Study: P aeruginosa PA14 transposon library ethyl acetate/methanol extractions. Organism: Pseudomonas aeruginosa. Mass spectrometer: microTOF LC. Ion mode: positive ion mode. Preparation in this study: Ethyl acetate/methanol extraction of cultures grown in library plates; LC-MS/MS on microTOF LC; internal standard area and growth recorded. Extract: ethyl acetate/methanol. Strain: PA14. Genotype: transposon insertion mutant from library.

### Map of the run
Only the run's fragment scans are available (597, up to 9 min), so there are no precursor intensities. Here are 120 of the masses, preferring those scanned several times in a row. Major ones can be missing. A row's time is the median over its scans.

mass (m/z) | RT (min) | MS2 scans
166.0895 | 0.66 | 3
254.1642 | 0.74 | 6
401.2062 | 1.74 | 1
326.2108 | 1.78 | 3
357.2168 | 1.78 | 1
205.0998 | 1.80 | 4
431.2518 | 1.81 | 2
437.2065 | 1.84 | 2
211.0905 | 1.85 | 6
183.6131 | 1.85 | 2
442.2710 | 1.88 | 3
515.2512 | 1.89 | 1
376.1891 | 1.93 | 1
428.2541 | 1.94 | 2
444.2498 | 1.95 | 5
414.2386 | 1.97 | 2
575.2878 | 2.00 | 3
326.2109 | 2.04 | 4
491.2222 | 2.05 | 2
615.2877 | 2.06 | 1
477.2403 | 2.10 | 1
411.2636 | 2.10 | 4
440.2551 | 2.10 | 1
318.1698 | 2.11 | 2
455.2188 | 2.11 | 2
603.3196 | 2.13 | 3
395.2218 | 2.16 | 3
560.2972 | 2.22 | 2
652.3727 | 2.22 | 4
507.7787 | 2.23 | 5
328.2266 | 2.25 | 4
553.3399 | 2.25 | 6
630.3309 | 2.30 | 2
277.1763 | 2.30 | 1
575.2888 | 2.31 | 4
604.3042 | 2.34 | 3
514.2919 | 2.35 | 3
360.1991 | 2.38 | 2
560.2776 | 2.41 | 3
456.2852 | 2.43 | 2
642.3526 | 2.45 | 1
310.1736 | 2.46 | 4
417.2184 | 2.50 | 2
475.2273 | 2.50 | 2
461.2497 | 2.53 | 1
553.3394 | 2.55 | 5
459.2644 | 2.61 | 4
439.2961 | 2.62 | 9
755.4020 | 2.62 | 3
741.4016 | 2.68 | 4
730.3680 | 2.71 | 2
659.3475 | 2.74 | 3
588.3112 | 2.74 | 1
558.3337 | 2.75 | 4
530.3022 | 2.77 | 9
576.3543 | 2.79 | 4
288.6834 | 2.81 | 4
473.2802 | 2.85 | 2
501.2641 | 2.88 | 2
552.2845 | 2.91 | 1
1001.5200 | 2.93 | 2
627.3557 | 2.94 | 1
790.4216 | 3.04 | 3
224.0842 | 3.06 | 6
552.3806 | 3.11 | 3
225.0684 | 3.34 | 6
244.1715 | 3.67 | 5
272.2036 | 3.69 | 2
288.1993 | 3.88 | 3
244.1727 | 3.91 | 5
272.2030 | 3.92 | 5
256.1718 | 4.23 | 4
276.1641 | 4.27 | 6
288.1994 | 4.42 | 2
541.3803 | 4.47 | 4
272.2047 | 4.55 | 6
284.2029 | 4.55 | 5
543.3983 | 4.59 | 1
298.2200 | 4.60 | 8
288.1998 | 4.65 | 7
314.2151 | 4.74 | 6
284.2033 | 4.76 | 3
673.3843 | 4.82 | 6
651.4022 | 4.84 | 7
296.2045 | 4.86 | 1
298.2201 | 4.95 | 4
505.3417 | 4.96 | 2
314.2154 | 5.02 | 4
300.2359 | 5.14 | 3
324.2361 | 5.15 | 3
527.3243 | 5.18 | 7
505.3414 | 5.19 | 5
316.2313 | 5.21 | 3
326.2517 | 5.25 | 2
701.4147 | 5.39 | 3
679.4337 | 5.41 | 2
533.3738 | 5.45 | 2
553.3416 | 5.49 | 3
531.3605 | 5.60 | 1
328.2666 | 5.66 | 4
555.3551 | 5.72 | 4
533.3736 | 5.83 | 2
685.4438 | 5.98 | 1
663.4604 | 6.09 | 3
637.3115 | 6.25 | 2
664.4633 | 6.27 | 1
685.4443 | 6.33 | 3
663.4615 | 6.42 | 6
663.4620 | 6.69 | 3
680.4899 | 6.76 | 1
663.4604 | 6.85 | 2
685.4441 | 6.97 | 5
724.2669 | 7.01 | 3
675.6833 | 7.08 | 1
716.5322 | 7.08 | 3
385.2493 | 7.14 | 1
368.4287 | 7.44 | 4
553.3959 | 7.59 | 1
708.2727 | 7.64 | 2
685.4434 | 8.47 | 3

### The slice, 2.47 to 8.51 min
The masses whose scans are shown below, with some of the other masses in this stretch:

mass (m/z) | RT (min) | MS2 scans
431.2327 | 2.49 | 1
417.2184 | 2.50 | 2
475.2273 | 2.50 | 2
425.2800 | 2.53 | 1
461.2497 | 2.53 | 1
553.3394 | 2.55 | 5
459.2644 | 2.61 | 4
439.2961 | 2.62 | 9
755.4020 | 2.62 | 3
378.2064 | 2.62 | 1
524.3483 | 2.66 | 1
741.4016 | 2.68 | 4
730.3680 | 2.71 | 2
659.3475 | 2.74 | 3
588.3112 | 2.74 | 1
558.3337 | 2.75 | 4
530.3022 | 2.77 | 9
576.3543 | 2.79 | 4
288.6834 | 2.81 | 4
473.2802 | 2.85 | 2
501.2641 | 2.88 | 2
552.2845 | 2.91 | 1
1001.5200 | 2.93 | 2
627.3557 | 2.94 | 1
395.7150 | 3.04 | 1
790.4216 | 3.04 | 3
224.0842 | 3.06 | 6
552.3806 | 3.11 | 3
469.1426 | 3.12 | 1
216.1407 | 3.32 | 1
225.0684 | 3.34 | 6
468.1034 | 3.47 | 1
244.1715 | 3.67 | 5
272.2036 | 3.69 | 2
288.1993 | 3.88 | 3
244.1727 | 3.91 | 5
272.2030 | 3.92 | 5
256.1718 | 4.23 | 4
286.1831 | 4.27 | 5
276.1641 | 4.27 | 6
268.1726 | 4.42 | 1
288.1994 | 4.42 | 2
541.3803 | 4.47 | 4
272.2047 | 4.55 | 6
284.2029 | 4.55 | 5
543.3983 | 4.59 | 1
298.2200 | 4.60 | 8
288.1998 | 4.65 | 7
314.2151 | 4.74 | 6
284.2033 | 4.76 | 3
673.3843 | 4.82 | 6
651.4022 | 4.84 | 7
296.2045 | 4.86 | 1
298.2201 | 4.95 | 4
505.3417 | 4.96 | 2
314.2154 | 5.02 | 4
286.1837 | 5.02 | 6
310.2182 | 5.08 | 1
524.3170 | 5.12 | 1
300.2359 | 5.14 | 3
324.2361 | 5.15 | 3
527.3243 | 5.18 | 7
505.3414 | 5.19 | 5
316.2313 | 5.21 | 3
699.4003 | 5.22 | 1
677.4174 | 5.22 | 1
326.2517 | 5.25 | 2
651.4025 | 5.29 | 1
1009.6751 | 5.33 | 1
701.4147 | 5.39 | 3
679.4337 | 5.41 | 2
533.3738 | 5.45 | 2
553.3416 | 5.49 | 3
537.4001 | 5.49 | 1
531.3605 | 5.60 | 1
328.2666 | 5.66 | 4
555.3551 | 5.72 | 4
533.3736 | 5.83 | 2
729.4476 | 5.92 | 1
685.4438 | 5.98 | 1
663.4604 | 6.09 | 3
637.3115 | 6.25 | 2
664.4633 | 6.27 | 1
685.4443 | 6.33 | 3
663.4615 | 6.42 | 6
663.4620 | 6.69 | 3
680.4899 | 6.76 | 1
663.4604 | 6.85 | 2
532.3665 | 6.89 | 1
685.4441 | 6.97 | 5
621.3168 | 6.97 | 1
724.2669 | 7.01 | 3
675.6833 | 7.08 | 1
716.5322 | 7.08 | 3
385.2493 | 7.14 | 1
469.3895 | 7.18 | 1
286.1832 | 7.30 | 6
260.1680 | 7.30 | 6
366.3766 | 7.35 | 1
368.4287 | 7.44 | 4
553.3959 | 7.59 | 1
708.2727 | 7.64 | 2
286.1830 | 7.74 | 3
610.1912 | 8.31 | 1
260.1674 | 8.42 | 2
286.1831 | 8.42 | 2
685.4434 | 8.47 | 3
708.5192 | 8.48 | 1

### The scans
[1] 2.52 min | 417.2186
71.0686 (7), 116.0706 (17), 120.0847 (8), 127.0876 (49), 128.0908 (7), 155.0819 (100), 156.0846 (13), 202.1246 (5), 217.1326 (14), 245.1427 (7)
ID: Ion C21H29N4O5+, likely [M+H]+ of C21H28N4O5; structure open. This scan alone may not settle the call.
Ranked candidates for C21H28N4O5 [M+H]+:
  NC(Cc1ccccc1)C(=O)N1CCCC1C(=O)NCC(=O)N1CCCC1C(=O)O: 15%
  NCC(=O)N1CCCC1C(=O)NC(Cc1ccccc1)C(=O)N1CCCC1C(=O)O (in silico): 3%
  O=C(CNC(=O)C1CCCN1)NC(Cc1ccccc1)C(=O)N1CCCC1C(=O)O (in silico): 3%
  something else: 79%
Peak assignments:
  116.0706 C5H10NO2+
  127.0876 C6H11N2O+
  155.0819 C7H11N2O2+
  202.1246 C13H16NO+
  217.1326 C13H17N2O+

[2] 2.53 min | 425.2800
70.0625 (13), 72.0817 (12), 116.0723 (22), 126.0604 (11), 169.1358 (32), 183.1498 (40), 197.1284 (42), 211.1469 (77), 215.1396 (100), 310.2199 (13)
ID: Ion C21H37N4O5+, likely [M+H]+ of C21H36N4O5; structure open. This scan alone may not settle the call.
Ranked candidates for C21H36N4O5 [M+H]+:
  CC(C)CC(N)C(=O)N1CCCC1C(=O)NC(C(=O)N1CCCC1C(=O)O)C(C)C (in silico): 12%
  CCC(C)C(N)C(=O)N1CCCC1C(=O)NC(C(=O)N1CCCC1C(=O)O)C(C)C (in silico): 4%
  something else: 84%
Peak assignments:
  72.0817 C4H10N+
  116.0723 C5H10NO2+
  183.1498 C10H19N2O+
  197.1284 C10H17N2O2+
  211.1469 C16H19+
  215.1396 C10H19N2O3+

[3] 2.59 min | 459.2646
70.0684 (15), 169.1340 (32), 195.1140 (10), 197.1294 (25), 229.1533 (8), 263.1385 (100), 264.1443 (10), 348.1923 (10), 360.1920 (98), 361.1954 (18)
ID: Best ion formula, uncertain: C24H35N4O5+. This scan alone may not settle the call.
Ranked candidates for C24H34N4O5 [M+H]+:
  CC(C)C(N)C(=O)N1CCCC1C(=O)N1CCCC1C(=O)NC(Cc1ccccc1)C(=O)O (in silico): 8%
  CC(C)C(NC(=O)C1CCCN1)C(=O)N1CCCC1C(=O)NC(Cc1ccccc1)C(=O)O (in silico): 4%
  CC(C)C(N)C(=O)N1CCCC1C(=O)NC(Cc1ccccc1)C(=O)N1CCCC1C(=O)O (in silico): 3%
  something else: 85%
Peak assignments:
  169.1340 C9H17N2O+
  195.1140 C10H15N2O2+
  197.1294 C10H17N2O2+
  229.1533 C11H21N2O3+
  263.1385 C14H19N2O3+
  360.1920 C19H26N3O4+ loss of C5H9NO

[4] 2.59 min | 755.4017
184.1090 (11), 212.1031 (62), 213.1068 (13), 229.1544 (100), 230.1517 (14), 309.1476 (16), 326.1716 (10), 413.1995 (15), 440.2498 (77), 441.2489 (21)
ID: Ion C33H55N8O12+, likely [M+H]+ of C33H54N8O12; structure open.
Peak assignments:
  184.1090 C8H14N3O2+
  212.1031 C9H14N3O3+

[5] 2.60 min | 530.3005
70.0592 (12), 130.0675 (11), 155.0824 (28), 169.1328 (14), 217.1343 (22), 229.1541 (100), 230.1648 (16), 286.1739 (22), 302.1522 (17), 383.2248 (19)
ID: [M+H]+ of C27H39N5O6; a weak lead is CCC(C)C(NC(=O)C1CCCN1C(=O)CNC(=O)C1CCCN1C(=O)C(N)Cc1ccccc1)C(=O)O or something close to it. This scan alone may not settle the call.
Ranked candidates for C27H39N5O6 [M+H]+:
  CCC(C)C(NC(=O)C1CCCN1C(=O)CNC(=O)C1CCCN1C(=O)C(N)Cc1ccccc1)C(=O)O: 29%
  CC(C)CC(NC(=O)C1CCCN1C(=O)CNC(=O)C1CCCN1C(=O)C(N)Cc1ccccc1)C(=O)O (in silico): 7%
  CCC(C)C(NC(=O)C1CCCN1C(=O)C(Cc1ccccc1)NC(=O)C1CCCN1C(=O)CN)C(=O)O: 3%
  something else: 61%
Peak assignments:
  155.0824 C7H11N2O2+
  169.1328 C9H17N2O+
  217.1343 C13H17N2O+
  229.1541 C11H21N2O3+
  230.1648 C14H20N3+
  302.1522 C16H20N3O3+

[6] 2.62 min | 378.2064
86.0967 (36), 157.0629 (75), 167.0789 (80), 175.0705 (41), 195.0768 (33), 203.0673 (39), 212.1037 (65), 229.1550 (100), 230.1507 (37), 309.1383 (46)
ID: Best ion formula, uncertain: C19H28N3O5+. This scan alone may not settle the call.
Peak assignments:
  86.0967 C5H12N+
  175.0705 C6H11N2O4+
  195.0768 C9H11N2O3+
  203.0673 C7H11N2O5+
  212.1037 C9H14N3O3+
  229.1550 C11H21N2O3+
  230.1507 C10H20N3O3+

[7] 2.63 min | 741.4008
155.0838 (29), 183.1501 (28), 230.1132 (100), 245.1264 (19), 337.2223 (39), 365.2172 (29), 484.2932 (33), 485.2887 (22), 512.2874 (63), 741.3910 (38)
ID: [M+H]+ of C36H52N8O9; a weak lead is CCC(C)C(NC(=O)C1CCCN1C(=O)CNC(=O)C1CCCN1C(=O)C(N)Cc1ccccc1)C(=O)N1CCCC1C(=O)NC(CC(N)=O)C(=O)O or something close to it.
Peak assignments:
  155.0838 C12H11+
  183.1501 C10H19N2O+
  741.3910 C36H53N8O9+ (precursor)

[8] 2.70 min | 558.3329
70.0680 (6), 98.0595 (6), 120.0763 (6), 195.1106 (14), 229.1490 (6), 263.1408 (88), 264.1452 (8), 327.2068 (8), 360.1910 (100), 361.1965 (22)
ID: Likely CC(C)C(N)C(=O)NC(C(=O)N1CCCC1C(=O)N1CCCC1C(=O)NC(Cc1ccccc1)C(=O)O)C(C)C or a close isomer (C29H43N5O6, [M+H]+). Likely class: Polypeptides.
Peak assignments:
  98.0595 C5H8NO+
  120.0763 C3H10N3O2+
  327.2068 C20H27N2O2+

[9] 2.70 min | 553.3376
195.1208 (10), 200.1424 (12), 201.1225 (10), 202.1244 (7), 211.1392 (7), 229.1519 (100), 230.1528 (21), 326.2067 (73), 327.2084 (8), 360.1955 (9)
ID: [M+H]+ of C26H44N6O7; a weak lead is CCC(C)C(NC(=O)C(N)CC(N)=O)C(=O)N1CCCC1C(=O)N1CCCC1C(=O)NC(CC(C)C)C(=O)O or something close to it. Likely class: Polypeptides. This scan alone may not settle the call.
Ranked candidates for C26H44N6O7 [M+H]+:
  CCC(C)C(NC(=O)C(N)CC(N)=O)C(=O)N1CCCC1C(=O)N1CCCC1C(=O)NC(CC(C)C)C(=O)O: 28%
  CCC(C)C(NC(=O)C1CCCN1C(=O)C1CCCN1C(=O)C(NC(=O)C(N)CC(N)=O)C(C)CC)C(=O)O (in silico): 8%
  something else: 64%
Peak assignments:
  200.1424 C14H18N+
  201.1225 C9H17N2O3+
  202.1244 C13H16NO+
  211.1392 C6H19N4O4+
  229.1519 C11H21N2O3+

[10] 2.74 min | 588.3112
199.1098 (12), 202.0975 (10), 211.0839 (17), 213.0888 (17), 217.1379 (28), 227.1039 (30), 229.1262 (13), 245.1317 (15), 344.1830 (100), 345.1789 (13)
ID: Ion C29H42N5O8+, likely [M+H]+ of C29H41N5O8; structure open. This scan alone may not settle the call.
Peak assignments:
  202.0975 C11H12N3O+
  245.1317 C19H17+

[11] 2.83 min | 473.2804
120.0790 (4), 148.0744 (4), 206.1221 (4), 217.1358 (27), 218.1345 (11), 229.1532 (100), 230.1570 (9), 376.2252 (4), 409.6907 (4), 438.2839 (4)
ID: Ion C25H37N4O5+, likely [M+H]+ of C25H36N4O5; structure open. Likely class: Polypeptides. This scan alone may not settle the call.
Ranked candidates for C25H36N4O5 [M+H]+:
  CCC(C)C(NC(=O)C1CCCN1C(=O)C(Cc1ccccc1)NC(=O)C1CCCN1)C(=O)O (in silico): 17%
  CC(C)CC(NC(=O)C1CCCN1C(=O)C(Cc1ccccc1)NC(=O)C1CCCN1)C(=O)O (in silico): 3%
  something else: 80%
Peak assignments:
  120.0790 C8H10N+
  217.1358 C13H17N2O+
  229.1532 C11H21N2O3+

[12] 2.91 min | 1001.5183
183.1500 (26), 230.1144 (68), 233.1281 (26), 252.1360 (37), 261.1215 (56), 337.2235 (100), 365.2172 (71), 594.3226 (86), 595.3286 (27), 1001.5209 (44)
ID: [M+H]+ of C50H68N10O12; a weak lead is CCC(C)C(NC(=O)C1CCCN1C(=O)CNC(=O)C1CCCN1C(=O)C(Cc1ccccc1)NC(=O)C1CCCN1C(=O)C(N)Cc1ccc(O)cc1)C(=O)N1CCCC1C(=O)NC(CC(N)=O)C(=O)O or something close to it. Likely class: Carboxylic acids and derivatives.
Ranked candidates for C50H68N10O12 [M+H]+:
  CCC(C)C(NC(=O)C1CCCN1C(=O)CNC(=O)C1CCCN1C(=O)C(Cc1ccccc1)NC(=O)C1CCCN1C(=O)C(N)Cc1ccc(O)cc1)C(=O)N1CCCC1C(=O)NC(CC(N)=O)C(=O)O: 38%
  something else: 62%
Peak assignments:
  183.1500 C10H19N2O+

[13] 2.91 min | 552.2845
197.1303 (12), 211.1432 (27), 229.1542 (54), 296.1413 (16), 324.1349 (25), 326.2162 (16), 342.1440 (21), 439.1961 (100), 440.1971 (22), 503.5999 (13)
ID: Ion C27H39N5NaO6+, likely [M+Na]+ of C27H39N5O6; structure open. Another ion of the same compound would help confirm this.

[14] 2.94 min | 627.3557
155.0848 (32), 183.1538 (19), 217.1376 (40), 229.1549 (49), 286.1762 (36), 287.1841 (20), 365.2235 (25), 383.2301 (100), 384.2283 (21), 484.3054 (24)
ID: [M+H]+ of C32H46N6O7; a weak lead is Isoleucine, L-prolyl-phenylalanyl-prolylglycyl-prolyl-, CCC(C)C(NC(=O)C1CCCN1C(=O)CNC(=O)C1CCCN1C(=O)C(Cc1ccccc1)NC(=O)C1CCCN1)C(=O)O or something close to it. This scan alone may not settle the call.
Peak assignments:
  155.0848 C12H11+
  229.1549 C11H21N2O3+
  286.1762 C13H24N3O4+
  365.2235 C23H29N2O2+

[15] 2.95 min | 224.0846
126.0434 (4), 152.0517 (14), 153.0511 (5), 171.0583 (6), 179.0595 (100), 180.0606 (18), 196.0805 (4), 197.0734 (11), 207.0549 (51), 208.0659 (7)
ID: C13H9N3O, seen as [M+H]+; assigned to phenazine-1-carboxamide, NC(=O)c1cccc2nc3ccccc3nc12. Likely class: Diazanaphthalenes.
Ranked candidates for C13H9N3O [M+H]+:
  phenazine-1-carboxamide, NC(=O)c1cccc2nc3ccccc3nc12: 95%
  something else: 5%
Peak assignments:
  179.0595 C12H7N2+ loss of CH3NO
  207.0549 C13H7N2O+ loss of NH3

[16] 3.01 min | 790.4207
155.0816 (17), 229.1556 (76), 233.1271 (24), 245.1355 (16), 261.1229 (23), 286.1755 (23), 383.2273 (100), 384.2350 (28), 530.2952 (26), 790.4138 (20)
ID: [M+H]+ of C41H55N7O9; a weak lead is CCC(C)C(NC(=O)C1CCCN1C(=O)CNC(=O)C1CCCN1C(=O)C(Cc1ccccc1)NC(=O)C1CCCN1C(=O)C(N)Cc1ccc(O)cc1)C(=O)O or something close to it.
Peak assignments:
  155.0816 C7H11N2O2+
  229.1556 C11H21N2O3+
  261.1229 C14H17N2O3+
  790.4138 C41H56N7O9+ (precursor)

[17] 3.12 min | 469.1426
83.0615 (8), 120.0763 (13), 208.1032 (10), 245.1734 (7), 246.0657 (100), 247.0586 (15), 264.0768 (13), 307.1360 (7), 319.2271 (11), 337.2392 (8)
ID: Elutes with scan 15, and together they fit one molecule, C13H9N3O, as [M+H]+ there and [2M+Na]+ here. Tentatively phenazine-1-carboxamide, NC(=O)c1cccc2nc3ccccc3nc12 (C13H9N3O, [2M+Na]+). Another ion of the same compound would help confirm this.
Peak assignments:
  83.0615 C4H7N2+

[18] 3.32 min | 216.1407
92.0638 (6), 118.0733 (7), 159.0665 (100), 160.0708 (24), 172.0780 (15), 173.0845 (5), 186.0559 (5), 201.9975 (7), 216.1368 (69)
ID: Tentatively Pseudane V, CCCCCc1cc(=O)c2ccccc2[nH]1 (C14H17NO, [M+H]+). Likely class: Quinolines and derivatives.
Ranked candidates for C14H17NO [M+H]+:
  Pseudane V, CCCCCc1cc(=O)c2ccccc2[nH]1: 54%
  2-isopentylquinoline-4-one, CC(C)CCc1cc(=O)c2ccccc2[nH]1: 10%
  something else: 36%

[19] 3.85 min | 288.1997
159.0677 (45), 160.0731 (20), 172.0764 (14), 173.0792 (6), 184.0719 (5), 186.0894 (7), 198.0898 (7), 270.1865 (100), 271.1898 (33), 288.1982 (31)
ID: Best ion formula, uncertain: C18H26NO2+. This scan alone may not settle the call.
Peak assignments:
  172.0764 C11H10NO+
  186.0894 C12H12NO+
  270.1865 C18H24NO+ loss of H2O
  288.1982 C18H26NO2+ (precursor)

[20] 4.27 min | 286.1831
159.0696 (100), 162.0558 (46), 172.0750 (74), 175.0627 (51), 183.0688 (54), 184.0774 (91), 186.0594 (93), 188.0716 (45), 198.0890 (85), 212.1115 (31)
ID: Tentatively 1-hydroxy-2-(non-1-en-1-yl)quinolin-4-one, CCCCCCCC=Cc1cc(=O)c2ccccc2n1O (C18H23NO2, [M+H]+). Likely class: Quinolines and derivatives.
Ranked candidates for C18H23NO2 [M+H]+:
  1-hydroxy-2-(non-1-en-1-yl)quinolin-4-one, CCCCCCCC=Cc1cc(=O)c2ccccc2n1O: 55%
  CCCCCC=CCc1c(C)c(O)c2ccccc2[n+]1[O-]: 17%
  something else: 28%
Peak assignments:
  162.0558 C9H8NO2+
  172.0750 C11H10NO+
  184.0774 C12H10NO+
  188.0716 C11H10NO2+ loss of C7H14
  198.0890 C13H12NO+ loss of C5H12O

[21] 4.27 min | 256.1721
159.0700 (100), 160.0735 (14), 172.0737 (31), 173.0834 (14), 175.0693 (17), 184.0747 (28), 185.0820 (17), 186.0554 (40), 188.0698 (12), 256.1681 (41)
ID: Ion formula C17H22NO+; adduct and structure open. Some main peaks are unassigned, so the spectrum may be mixed.

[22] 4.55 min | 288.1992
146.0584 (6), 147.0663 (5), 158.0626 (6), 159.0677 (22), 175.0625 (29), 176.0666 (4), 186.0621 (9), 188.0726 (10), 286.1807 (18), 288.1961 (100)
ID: Best ion formula, uncertain: C18H26NO2+. This scan alone may not settle the call.
Peak assignments:
  146.0584 C9H8NO+
  188.0726 C11H10NO2+
  288.1961 C18H26NO2+ (precursor)

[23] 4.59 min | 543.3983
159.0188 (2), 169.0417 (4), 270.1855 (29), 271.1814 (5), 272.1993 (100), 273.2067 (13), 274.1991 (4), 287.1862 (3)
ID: Best ion formula, uncertain: C36H51N2O2+.
Peak assignments:
  270.1855 C18H24NO+
  271.1814 C17H23N2O+
  272.1993 C18H26NO+

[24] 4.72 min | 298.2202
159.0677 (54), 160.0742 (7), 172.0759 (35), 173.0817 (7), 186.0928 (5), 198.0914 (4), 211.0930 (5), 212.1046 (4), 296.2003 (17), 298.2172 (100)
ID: [M+H]+ of C20H27NO; a weak lead is CCCCCCCCC=CCc1cc(=O)c2ccccc2[nH]1 or something close to it. Likely class: Quinolines and derivatives.
Peak assignments:
  160.0742 C10H10NO+
  172.0759 C11H10NO+
  186.0928 C12H12NO+
  198.0914 C13H12NO+
  212.1046 C14H14NO+ loss of C6H14
  298.2172 C20H28NO+ (precursor)

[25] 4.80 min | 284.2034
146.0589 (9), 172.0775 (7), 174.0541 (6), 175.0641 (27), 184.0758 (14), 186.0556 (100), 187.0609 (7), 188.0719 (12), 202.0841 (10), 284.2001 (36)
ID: Likely calcium adduct ion: CaC13H30N3O+.

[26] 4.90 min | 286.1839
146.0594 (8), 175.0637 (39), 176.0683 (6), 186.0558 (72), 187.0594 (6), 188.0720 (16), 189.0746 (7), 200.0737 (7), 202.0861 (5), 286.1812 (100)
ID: Likely calcium adduct ion: CaC15H29NNa+.

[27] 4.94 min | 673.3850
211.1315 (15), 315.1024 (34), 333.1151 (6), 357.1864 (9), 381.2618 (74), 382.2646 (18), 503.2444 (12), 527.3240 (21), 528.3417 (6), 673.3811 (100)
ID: [M+Na]+ of C32H58O13; a weak lead is Rha-Rha-C10-C10, CCCCCCCC(CC(=O)O)OC(=O)CC(CCCCCCC)OC1OC(C)C(O)C(O)C1OC1OC(C)C(O)C(O)C1O or something close to it. Likely class: Fatty Acyls. This scan alone may not settle the call.

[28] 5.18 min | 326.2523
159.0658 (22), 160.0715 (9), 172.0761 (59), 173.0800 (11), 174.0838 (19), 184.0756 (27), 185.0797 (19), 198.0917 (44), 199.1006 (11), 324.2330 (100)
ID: Ion C22H32NO+, likely [M+H]+ of C22H31NO; structure open.

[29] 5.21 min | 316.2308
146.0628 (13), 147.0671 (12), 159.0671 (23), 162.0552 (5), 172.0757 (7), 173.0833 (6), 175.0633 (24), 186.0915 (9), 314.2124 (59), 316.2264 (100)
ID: Best ion formula, uncertain: C20H30NO2+. This scan alone may not settle the call.
Ranked candidates for C20H29NO2 [M+H]+:
  1-hydroxy-2-undecylquinolin-4-one, CCCCCCCCCCCc1cc(=O)c2ccccc2n1O: 13%
  something else: 87%
Peak assignments:
  162.0552 C9H8NO2+
  172.0757 C11H10NO+
  186.0915 C12H12NO+
  316.2264 C20H30NO2+ (precursor)

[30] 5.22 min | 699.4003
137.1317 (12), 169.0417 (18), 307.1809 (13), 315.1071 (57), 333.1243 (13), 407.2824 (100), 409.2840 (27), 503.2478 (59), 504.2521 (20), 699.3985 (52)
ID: Best ion formula, uncertain: C34H60NaO13+. This scan alone may not settle the call.
Peak assignments:
  407.2824 C24H39O5+
  699.3985 C34H60NaO13+ (precursor)

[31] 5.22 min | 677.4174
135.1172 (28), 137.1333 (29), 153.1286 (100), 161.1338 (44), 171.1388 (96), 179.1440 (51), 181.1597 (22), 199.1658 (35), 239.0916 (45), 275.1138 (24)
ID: Best ion formula, uncertain: C34H61O13+. This scan alone may not settle the call.
Ranked candidates for C34H60O13 [M+H]+:
  CCCCCC=CCCC(CC(=O)OC(CCCCCCC)CC(=O)O)OC1OC(C)C(O)C(O)C1OC1OC(C)C(O)C(O)C1O: 18%
  CCCCCCC=CCC(CC(=O)O)OC(=O)CC(CCCCCCC)OC1OC(C)C(O)C(O)C1OC1OC(C)C(O)C(O)C1O: 11%
  something else: 71%
Peak assignments:
  135.1172 C10H15+
  137.1333 C10H17+
  153.1286 C10H17O+
  161.1338 C12H17+
  171.1388 C10H19O2+
  179.1440 C12H19O+
  181.1597 C12H21O+
  239.0916 C12H15O5+
  275.1138 C12H19O7+

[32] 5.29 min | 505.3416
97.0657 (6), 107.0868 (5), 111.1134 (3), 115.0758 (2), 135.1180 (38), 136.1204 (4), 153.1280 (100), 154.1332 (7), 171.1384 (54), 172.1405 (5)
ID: Likely Rha-C10-C10, CCCCCCCC(CC(=O)O)OC(=O)CC(CCCCCCC)OC1OC(C)C(O)C(O)C1O or a close isomer (C26H48O9, [M+H]+). Likely class: Fatty Acyls.
Peak assignments:
  97.0657 C6H9O+
  107.0868 C8H11+
  135.1180 C10H15+
  153.1280 C10H17O+
  171.1384 C10H19O2+

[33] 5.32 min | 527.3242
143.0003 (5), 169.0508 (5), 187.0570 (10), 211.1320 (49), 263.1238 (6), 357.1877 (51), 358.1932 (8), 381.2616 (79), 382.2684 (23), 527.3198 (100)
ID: Elutes with scan 32, and the two masses fit one molecule, C26H48O9, as [M+H]+ there and [M+Na]+ here. Likely Rha-C10-C10, CCCCCCCC(CC(=O)O)OC(=O)CC(CCCCCCC)OC1OC(C)C(O)C(O)C1O or a close isomer (C26H48O9, [M+Na]+). Likely class: Fatty Acyls.
Peak assignments:
  169.0508 C8H9O4+
  187.0570 C6H12NaO5+
  263.1238 C13H20NaO4+
  381.2616 C20H38NaO5+
  527.3198 C26H48NaO9+ (precursor)

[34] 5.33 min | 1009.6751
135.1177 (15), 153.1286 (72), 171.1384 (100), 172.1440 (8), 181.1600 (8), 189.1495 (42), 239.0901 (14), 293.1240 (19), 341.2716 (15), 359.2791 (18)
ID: [2M+H]+ of C26H48O9; a weak lead is Rha-C10-C10, CCCCCCCC(CC(=O)O)OC(=O)CC(CCCCCCC)OC1OC(C)C(O)C(O)C1O or something close to it. Another ion of the same compound would help confirm this.
Peak assignments:
  135.1177 C10H15+
  153.1286 C10H17O+
  171.1384 C10H19O2+
  181.1600 C12H21O+
  189.1495 C10H21O3+
  239.0901 C12H15O5+
  293.1240 C12H21O8+
  341.2716 C20H37O4+
  359.2791 C20H39O5+

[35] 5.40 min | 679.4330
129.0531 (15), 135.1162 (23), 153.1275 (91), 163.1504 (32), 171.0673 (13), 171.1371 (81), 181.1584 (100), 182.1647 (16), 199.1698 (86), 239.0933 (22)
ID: [M+H]+ of C34H62O13; a weak lead is CCCCCCCCCC(CC(=O)OC(CCCCCCC)CC(=O)O)OC1OC(C)C(O)C(O)C1OC1OC(C)C(O)C(O)C1O or something close to it. Likely class: Fatty Acyls.
Ranked candidates for C34H62O13 [M+H]+:
  CCCCCCCCCC(CC(=O)OC(CCCCCCC)CC(=O)O)OC1OC(C)C(O)C(O)C1OC1OC(C)C(O)C(O)C1O: 17%
  CCCCCCCCCC(CC(=O)O)OC(=O)CC(CCCCCCC)OC1OC(C)C(O)C(O)C1OC1OC(C)C(O)C(O)C1O: 14%
  something else: 69%
Peak assignments:
  129.0531 C6H9O3+
  135.1162 C10H15+
  153.1275 C10H17O+
  171.1371 C10H19O2+
  181.1584 C12H21O+
  199.1698 C12H23O2+
  239.0933 C12H15O5+

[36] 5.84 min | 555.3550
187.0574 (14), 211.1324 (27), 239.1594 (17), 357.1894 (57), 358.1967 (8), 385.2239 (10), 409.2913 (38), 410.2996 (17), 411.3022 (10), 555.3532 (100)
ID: [M+Na]+ of C28H52O9; a weak lead is CCCCCCCCCC(CC(=O)O)OC(=O)CC(CCCCCCC)OC1OC(C)C(O)C(O)C1O or something close to it. Likely class: Fatty Acyls.
Ranked candidates for C28H52O9 [M+Na]+:
  CCCCCCCCCC(CC(=O)O)OC(=O)CC(CCCCCCC)OC1OC(C)C(O)C(O)C1O: 40%
  CCCCCCCCCC(CC(=O)OC(CCCCCCC)CC(=O)O)OC1OC(C)C(O)C(O)C1O: 15%
  something else: 45%
Peak assignments:
  187.0574 C6H12NaO5+
  239.1594 C12H24NaO3+
  409.2913 C22H42NaO5+
  555.3532 C28H52NaO9+ (precursor)

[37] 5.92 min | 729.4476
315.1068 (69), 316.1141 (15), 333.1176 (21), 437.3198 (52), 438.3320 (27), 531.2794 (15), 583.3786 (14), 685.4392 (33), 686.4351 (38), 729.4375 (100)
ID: Ion C36H66NaO13+, likely [M+Na]+ of C36H66O13; structure open. This scan alone may not settle the call.
Ranked candidates for C36H66O13 [M+Na]+:
  CCCCCCCCCCCC(CC(=O)OC(CCCCCCC)CC(=O)O)OC1OC(C)C(O)C(O)C1OC1OC(C)C(O)C(O)C1O (in silico): 14%
  something else: 86%
Peak assignments:
  437.3198 C24H46NaO5+
  583.3786 C30H56NaO9+
  729.4375 C36H66NaO13+ (precursor)

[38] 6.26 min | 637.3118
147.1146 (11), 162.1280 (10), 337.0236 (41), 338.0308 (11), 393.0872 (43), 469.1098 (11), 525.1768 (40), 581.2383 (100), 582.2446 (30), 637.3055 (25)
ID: Best ion formula, uncertain: C33H51O8P2+.
Ranked candidates for C33H50O8P2 [M+H]+:
  CC(C)(C)c1ccc(OP2(=O)OCC3(CO2)COP(=O)(Oc2ccc(C(C)(C)C)cc2C(C)(C)C)OC3)c(C(C)(C)C)c1: 47%
  something else: 53%
Peak assignments:
  393.0872 C15H23O8P2+
  525.1768 C25H35O8P2+
  581.2383 C29H43O8P2+ loss of C4H8
  637.3055 C33H51O8P2+ (precursor)

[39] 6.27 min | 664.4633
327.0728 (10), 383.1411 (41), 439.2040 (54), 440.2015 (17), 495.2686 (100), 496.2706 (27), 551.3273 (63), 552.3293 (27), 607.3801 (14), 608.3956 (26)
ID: Best ion formula, uncertain: C42H64O4P+. What was isolated is the M+1 isotope of that ion.

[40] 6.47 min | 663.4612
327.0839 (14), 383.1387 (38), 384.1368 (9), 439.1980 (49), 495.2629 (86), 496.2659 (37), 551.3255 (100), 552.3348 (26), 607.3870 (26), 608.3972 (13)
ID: Best ion formula, uncertain: C42H64O4P+. This scan alone may not settle the call.
Ranked candidates for C42H63O4P [M+H]+:
  Tris(2,4-di-tert-butylphenyl)phosphate, CC(C)(C)c1ccc(OP(=O)(Oc2ccc(C(C)(C)C)cc2C(C)(C)C)Oc2ccc(C(C)(C)C)cc2C(C)(C)C)c(C(C)(C)C)c1: 10%
  something else: 90%
Peak assignments:
  383.1387 C22H24O4P+
  439.1980 C26H32O4P+
  495.2629 C30H40O4P+
  551.3255 C34H48O4P+
  607.3870 C38H56O4P+ loss of C4H8

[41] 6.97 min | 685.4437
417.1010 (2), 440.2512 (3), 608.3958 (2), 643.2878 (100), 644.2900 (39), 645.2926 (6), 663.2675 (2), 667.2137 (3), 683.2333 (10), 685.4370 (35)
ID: Best ion formula, uncertain: C42H63NaO4P+. Another ion of the same compound would help confirm this. Some main peaks are unassigned, so the spectrum may be mixed.

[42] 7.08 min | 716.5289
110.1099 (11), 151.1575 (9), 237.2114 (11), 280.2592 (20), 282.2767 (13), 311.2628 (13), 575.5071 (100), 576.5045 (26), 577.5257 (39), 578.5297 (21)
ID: Probably PE 34:2, C39H74NO8P, as [M+H]+.
Peak assignments:
  282.2767 C18H36NO+
  575.5071 C37H67O4+

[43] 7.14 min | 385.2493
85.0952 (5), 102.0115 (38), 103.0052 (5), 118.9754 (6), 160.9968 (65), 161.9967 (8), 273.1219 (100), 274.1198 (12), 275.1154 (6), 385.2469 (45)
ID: Ion C19H37N4S2+, likely [M+H]+ of C19H36N4S2; structure open.
Ranked candidates for C19H36N4S2 [M+H]+:
  6-(dioctylamino)-1H-1,3,5-triazine-2,4-dithione, CCCCCCCCN(CCCCCCCC)c1nc(=S)[nH]c(=S)[nH]1: 10%
  6-[bis(2-ethylhexyl)amino]-1H-1,3,5-triazine-2,4-dithione, CCCCC(CC)CN(CC(CC)CCCC)c1nc(=S)[nH]c(=S)[nH]1: 6%
  something else: 84%
Peak assignments:
  273.1219 C11H21N4S2+
  385.2469 C19H37N4S2+ (precursor)

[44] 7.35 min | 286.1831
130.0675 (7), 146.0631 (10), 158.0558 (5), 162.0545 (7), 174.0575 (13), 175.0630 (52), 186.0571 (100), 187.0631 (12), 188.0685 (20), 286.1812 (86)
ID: Likely calcium adduct ion: CaC17H28N+.

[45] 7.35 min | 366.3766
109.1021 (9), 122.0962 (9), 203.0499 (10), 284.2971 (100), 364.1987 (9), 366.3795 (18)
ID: Best ion formula, uncertain: C24H48NO+. This scan alone may not settle the call.
Ranked candidates for C24H47NO [M+H]+:
  N-cyclohexyloctadecanamide, CCCCCCCCCCCCCCCCCC(=O)NC1CCCCC1: 41%
  something else: 59%
Peak assignments:
  109.1021 C8H13+
  122.0962 C8H12N+
  284.2971 C18H38NO+ loss of C6H10

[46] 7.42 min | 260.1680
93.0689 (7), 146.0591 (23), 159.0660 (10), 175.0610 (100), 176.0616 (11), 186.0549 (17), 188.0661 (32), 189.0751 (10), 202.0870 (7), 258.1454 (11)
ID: Ion C16H22NO2+, likely [M+H]+ of C16H21NO2; structure open.
Ranked candidates for C16H21NO2 [M+H]+:
  2-heptyl-3-hydroxy-4(1H)-Quinolone, CCCCCCCc1nc2ccccc2c(O)c1O: 24%
  something else: 76%
Peak assignments:
  93.0689 C7H9+
  146.0591 C9H8NO+
  202.0870 C12H12NO2+ loss of C4H10

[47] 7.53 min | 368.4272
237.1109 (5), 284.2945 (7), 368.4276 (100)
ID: Best ion formula, uncertain: C25H54N+. This scan alone may not settle the call.

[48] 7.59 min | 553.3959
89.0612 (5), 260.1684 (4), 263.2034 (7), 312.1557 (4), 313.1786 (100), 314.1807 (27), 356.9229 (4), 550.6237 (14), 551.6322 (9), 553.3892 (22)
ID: Best ion formula, uncertain: C30H58NaO5S+. This scan alone may not settle the call.
Ranked candidates for C30H58O5S [M+Na]+:
  Didodecyl 3,3'-sulphinylbispropionate, CCCCCCCCCCCCOC(=O)CC[S+]([O-])CCC(=O)OCCCCCCCCCCCC: 24%
  something else: 76%
Peak assignments:
  313.1786 C15H30NaO3S+
  553.3892 C30H58NaO5S+ (precursor)

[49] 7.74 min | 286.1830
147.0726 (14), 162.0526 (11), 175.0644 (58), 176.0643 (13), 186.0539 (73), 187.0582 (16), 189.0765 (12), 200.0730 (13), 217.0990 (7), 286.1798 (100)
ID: Likely calcium adduct ion: CaC15H29NNa+.

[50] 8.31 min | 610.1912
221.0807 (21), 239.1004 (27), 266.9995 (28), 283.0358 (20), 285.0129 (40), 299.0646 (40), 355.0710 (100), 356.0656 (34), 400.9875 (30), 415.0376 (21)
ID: Reads as siloxane background ion. This scan alone may not settle the call.

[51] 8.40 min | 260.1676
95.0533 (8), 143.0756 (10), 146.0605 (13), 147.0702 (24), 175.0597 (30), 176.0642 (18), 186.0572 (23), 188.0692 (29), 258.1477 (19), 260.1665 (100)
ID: Best ion formula, uncertain: C16H22NO2+. This scan alone may not settle the call.

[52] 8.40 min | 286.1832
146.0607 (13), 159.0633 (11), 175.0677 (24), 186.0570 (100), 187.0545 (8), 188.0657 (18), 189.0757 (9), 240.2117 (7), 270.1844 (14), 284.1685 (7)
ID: Best ion formula, uncertain: C18H24NO2+. This scan alone may not settle the call.
Ranked candidates for C18H23NO2 [M+H]+:
  1-hydroxy-2-(non-1-en-1-yl)quinolin-4-one, CCCCCCCC=Cc1cc(=O)c2ccccc2n1O: 28%
  1-hydroxy-2-[(E)-non-2-enyl]quinolin-4-one, CCCCCCC=CCc1cc(=O)c2ccccc2n1O: 4%
  something else: 68%
Peak assignments:
  146.0607 C9H8NO+
  186.0570 C11H8NO2+

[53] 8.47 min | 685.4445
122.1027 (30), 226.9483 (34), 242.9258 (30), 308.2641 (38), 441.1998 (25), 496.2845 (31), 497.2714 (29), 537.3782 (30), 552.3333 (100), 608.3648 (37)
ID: Best ion formula, uncertain: C42H63NaO4P+. Another ion of the same compound would help confirm this.

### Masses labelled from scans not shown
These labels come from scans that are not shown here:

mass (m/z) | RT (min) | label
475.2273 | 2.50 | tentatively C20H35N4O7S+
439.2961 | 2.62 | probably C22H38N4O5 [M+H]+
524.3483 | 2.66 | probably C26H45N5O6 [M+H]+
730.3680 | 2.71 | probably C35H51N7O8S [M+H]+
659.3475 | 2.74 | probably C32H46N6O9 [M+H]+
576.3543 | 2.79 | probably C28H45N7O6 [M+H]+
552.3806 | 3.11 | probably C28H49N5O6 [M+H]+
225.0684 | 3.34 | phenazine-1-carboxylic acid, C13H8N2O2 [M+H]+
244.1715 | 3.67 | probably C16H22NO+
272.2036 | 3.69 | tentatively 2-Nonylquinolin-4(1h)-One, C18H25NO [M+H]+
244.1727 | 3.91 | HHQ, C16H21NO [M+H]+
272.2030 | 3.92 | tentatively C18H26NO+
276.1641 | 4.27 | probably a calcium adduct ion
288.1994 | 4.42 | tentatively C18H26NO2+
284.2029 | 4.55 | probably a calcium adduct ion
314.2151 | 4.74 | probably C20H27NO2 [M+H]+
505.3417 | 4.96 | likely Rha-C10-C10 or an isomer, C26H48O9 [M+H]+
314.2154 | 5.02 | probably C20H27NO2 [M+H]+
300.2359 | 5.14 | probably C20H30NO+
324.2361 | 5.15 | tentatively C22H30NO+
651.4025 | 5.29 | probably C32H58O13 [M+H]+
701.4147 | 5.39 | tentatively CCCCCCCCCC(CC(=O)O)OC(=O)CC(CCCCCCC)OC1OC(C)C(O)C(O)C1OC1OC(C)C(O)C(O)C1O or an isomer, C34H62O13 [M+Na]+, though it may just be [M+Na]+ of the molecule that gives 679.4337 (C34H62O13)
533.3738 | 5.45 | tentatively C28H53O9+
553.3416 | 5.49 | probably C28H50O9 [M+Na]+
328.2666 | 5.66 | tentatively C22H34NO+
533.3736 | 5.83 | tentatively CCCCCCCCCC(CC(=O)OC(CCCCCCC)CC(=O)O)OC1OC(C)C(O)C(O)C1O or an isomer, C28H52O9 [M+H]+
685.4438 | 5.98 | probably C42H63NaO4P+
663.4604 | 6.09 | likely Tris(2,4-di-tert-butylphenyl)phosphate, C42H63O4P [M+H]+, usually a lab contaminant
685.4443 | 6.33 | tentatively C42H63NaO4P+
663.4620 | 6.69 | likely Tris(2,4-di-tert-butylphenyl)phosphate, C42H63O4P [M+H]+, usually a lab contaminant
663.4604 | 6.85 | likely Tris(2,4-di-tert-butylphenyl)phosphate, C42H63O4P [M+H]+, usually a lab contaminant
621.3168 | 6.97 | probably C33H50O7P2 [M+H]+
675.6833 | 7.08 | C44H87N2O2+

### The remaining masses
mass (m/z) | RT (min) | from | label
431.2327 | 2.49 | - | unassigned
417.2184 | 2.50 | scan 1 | probably C21H28N4O5 [M+H]+
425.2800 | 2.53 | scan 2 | probably C21H36N4O5 [M+H]+
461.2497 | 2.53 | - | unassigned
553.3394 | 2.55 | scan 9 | tentatively CCC(C)C(NC(=O)C(N)CC(N)=O)C(=O)N1CCCC1C(=O)N1CCCC1C(=O)NC(CC(C)C)C(=O)O or an isomer, C26H44N6O7 [M+H]+
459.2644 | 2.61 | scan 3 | tentatively C24H35N4O5+
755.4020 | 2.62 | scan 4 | probably C33H54N8O12 [M+H]+
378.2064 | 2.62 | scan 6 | tentatively C19H28N3O5+
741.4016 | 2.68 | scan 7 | tentatively CCC(C)C(NC(=O)C1CCCN1C(=O)CNC(=O)C1CCCN1C(=O)C(N)Cc1ccccc1)C(=O)N1CCCC1C(=O)NC(CC(N)=O)C(=O)O or an isomer, C36H52N8O9 [M+H]+
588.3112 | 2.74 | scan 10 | probably C29H41N5O8 [M+H]+
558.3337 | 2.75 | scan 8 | likely CC(C)C(N)C(=O)NC(C(=O)N1CCCC1C(=O)N1CCCC1C(=O)NC(Cc1ccccc1)C(=O)O)C(C)C or an isomer, C29H43N5O6 [M+H]+
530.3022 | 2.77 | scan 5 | tentatively CCC(C)C(NC(=O)C1CCCN1C(=O)CNC(=O)C1CCCN1C(=O)C(N)Cc1ccccc1)C(=O)O or an isomer, C27H39N5O6 [M+H]+
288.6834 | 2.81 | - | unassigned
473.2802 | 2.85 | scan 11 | probably C25H36N4O5 [M+H]+
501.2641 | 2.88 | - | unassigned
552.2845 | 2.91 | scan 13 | probably C27H39N5O6 [M+Na]+
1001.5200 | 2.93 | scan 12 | tentatively CCC(C)C(NC(=O)C1CCCN1C(=O)CNC(=O)C1CCCN1C(=O)C(Cc1ccccc1)NC(=O)C1CCCN1C(=O)C(N)Cc1ccc(O)cc1)C(=O)N1CCCC1C(=O)NC(CC(N)=O)C(=O)O or an isomer, C50H68N10O12 [M+H]+
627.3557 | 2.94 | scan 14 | tentatively Isoleucine, L-prolyl-phenylalanyl-prolylglycyl-prolyl- or an isomer, C32H46N6O7 [M+H]+
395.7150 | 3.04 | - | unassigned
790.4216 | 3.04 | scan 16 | tentatively CCC(C)C(NC(=O)C1CCCN1C(=O)CNC(=O)C1CCCN1C(=O)C(Cc1ccccc1)NC(=O)C1CCCN1C(=O)C(N)Cc1ccc(O)cc1)C(=O)O or an isomer, C41H55N7O9 [M+H]+
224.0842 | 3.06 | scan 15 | phenazine-1-carboxamide, C13H9N3O [M+H]+
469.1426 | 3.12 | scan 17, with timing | probably [2M+Na]+ of the molecule that gives 224.0842 (phenazine-1-carboxamide)
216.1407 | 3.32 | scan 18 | tentatively Pseudane V, C14H17NO [M+H]+
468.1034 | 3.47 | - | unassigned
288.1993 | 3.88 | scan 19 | tentatively C18H26NO2+
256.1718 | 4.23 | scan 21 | probably C17H22NO+ (the spectrum may be mixed)
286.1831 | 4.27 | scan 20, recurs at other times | tentatively 1-hydroxy-2-(non-1-en-1-yl)quinolin-4-one, C18H23NO2 [M+H]+ (perhaps background, or a peak's tail)
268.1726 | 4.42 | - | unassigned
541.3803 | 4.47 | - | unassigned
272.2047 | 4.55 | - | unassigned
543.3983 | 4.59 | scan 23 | tentatively C36H51N2O2+
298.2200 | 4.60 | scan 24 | tentatively CCCCCCCCC=CCc1cc(=O)c2ccccc2[nH]1 or an isomer, C20H27NO [M+H]+
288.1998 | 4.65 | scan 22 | tentatively C18H26NO2+
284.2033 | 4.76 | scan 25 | probably a calcium adduct ion
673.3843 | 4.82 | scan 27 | tentatively Rha-Rha-C10-C10 or an isomer, C32H58O13 [M+Na]+
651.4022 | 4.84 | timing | probably [M+H]+ of the molecule that gives 673.3843 (tentatively Rha-Rha-C10-C10 or an isomer)
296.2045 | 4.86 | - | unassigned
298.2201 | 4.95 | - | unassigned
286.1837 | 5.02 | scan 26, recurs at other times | probably a calcium adduct ion (perhaps background, or a peak's tail)
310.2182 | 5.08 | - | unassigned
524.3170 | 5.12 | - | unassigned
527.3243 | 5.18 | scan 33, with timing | probably [M+Na]+ of the molecule that gives 505.3414 (likely Rha-C10-C10 or an isomer)
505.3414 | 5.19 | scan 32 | likely Rha-C10-C10 or an isomer, C26H48O9 [M+H]+
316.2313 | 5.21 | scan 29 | tentatively C20H30NO2+
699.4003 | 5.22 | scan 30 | tentatively C34H60NaO13+
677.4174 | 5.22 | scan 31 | tentatively C34H61O13+
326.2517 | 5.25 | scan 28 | probably C22H31NO [M+H]+
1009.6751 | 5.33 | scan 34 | tentatively Rha-C10-C10 or an isomer, C26H48O9 [2M+H]+
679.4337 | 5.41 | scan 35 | tentatively CCCCCCCCCC(CC(=O)OC(CCCCCCC)CC(=O)O)OC1OC(C)C(O)C(O)C1OC1OC(C)C(O)C(O)C1O or an isomer, C34H62O13 [M+H]+
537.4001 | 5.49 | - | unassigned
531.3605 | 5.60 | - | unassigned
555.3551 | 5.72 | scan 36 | tentatively CCCCCCCCCC(CC(=O)O)OC(=O)CC(CCCCCCC)OC1OC(C)C(O)C(O)C1O or an isomer, C28H52O9 [M+Na]+
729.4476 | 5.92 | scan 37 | probably C36H66O13 [M+Na]+
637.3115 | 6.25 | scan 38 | tentatively C33H51O8P2+
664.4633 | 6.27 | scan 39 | perhaps an isotope peak of C42H64O4P+
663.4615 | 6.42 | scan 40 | tentatively C42H64O4P+
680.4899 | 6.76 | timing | probably [M+NH4]+ of the molecule that gives 663.4620 (likely Tris(2,4-di-tert-butylphenyl)phosphate), usually a lab contaminant
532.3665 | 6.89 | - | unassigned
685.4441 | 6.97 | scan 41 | tentatively C42H63NaO4P+ (the spectrum may be mixed)
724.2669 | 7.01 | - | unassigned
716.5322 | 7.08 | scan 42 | likely PE 34:2, C39H74NO8P [M+H]+
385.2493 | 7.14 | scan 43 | probably C19H36N4S2 [M+H]+
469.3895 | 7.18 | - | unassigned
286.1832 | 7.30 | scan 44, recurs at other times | probably a calcium adduct ion (perhaps background, or a peak's tail)
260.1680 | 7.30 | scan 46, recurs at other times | probably C16H21NO2 [M+H]+ (perhaps background, or a peak's tail)
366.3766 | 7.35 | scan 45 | tentatively C24H48NO+
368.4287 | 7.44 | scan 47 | tentatively C25H54N+
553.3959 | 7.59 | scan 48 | tentatively C30H58NaO5S+
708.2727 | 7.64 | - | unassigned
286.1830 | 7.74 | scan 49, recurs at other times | probably a calcium adduct ion (perhaps background, or a peak's tail)
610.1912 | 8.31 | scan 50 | probably a siloxane background ion
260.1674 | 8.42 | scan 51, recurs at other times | tentatively C16H22NO2+ (perhaps background, or a peak's tail)
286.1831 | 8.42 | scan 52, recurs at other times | tentatively C18H24NO2+ (perhaps background, or a peak's tail)
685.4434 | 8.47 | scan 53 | tentatively C42H63NaO4P+
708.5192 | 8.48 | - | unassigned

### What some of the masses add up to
- At 3.06 min, 2 masses probably come from one molecule, phenazine-1-carboxamide (C13H9N3O): 224.0842 [M+H]+ and 469.1426 [2M+Na]+.
- At 4.82 min, 2 masses probably come from one molecule, tentatively Rha-Rha-C10-C10 or an isomer (C32H58O13): 673.3843 [M+Na]+ and 651.4022 [M+H]+.
- At 5.19 min, 2 masses probably come from one molecule, likely Rha-C10-C10 or an isomer (C26H48O9): 505.3414 [M+H]+ and 527.3243 [M+Na]+.
- At 6.69 min, 2 masses probably come from one molecule, likely Tris(2,4-di-tert-butylphenyl)phosphate (C42H63O4P), usually a lab contaminant: 663.4620 [M+H]+ and 680.4899 [M+NH4]+.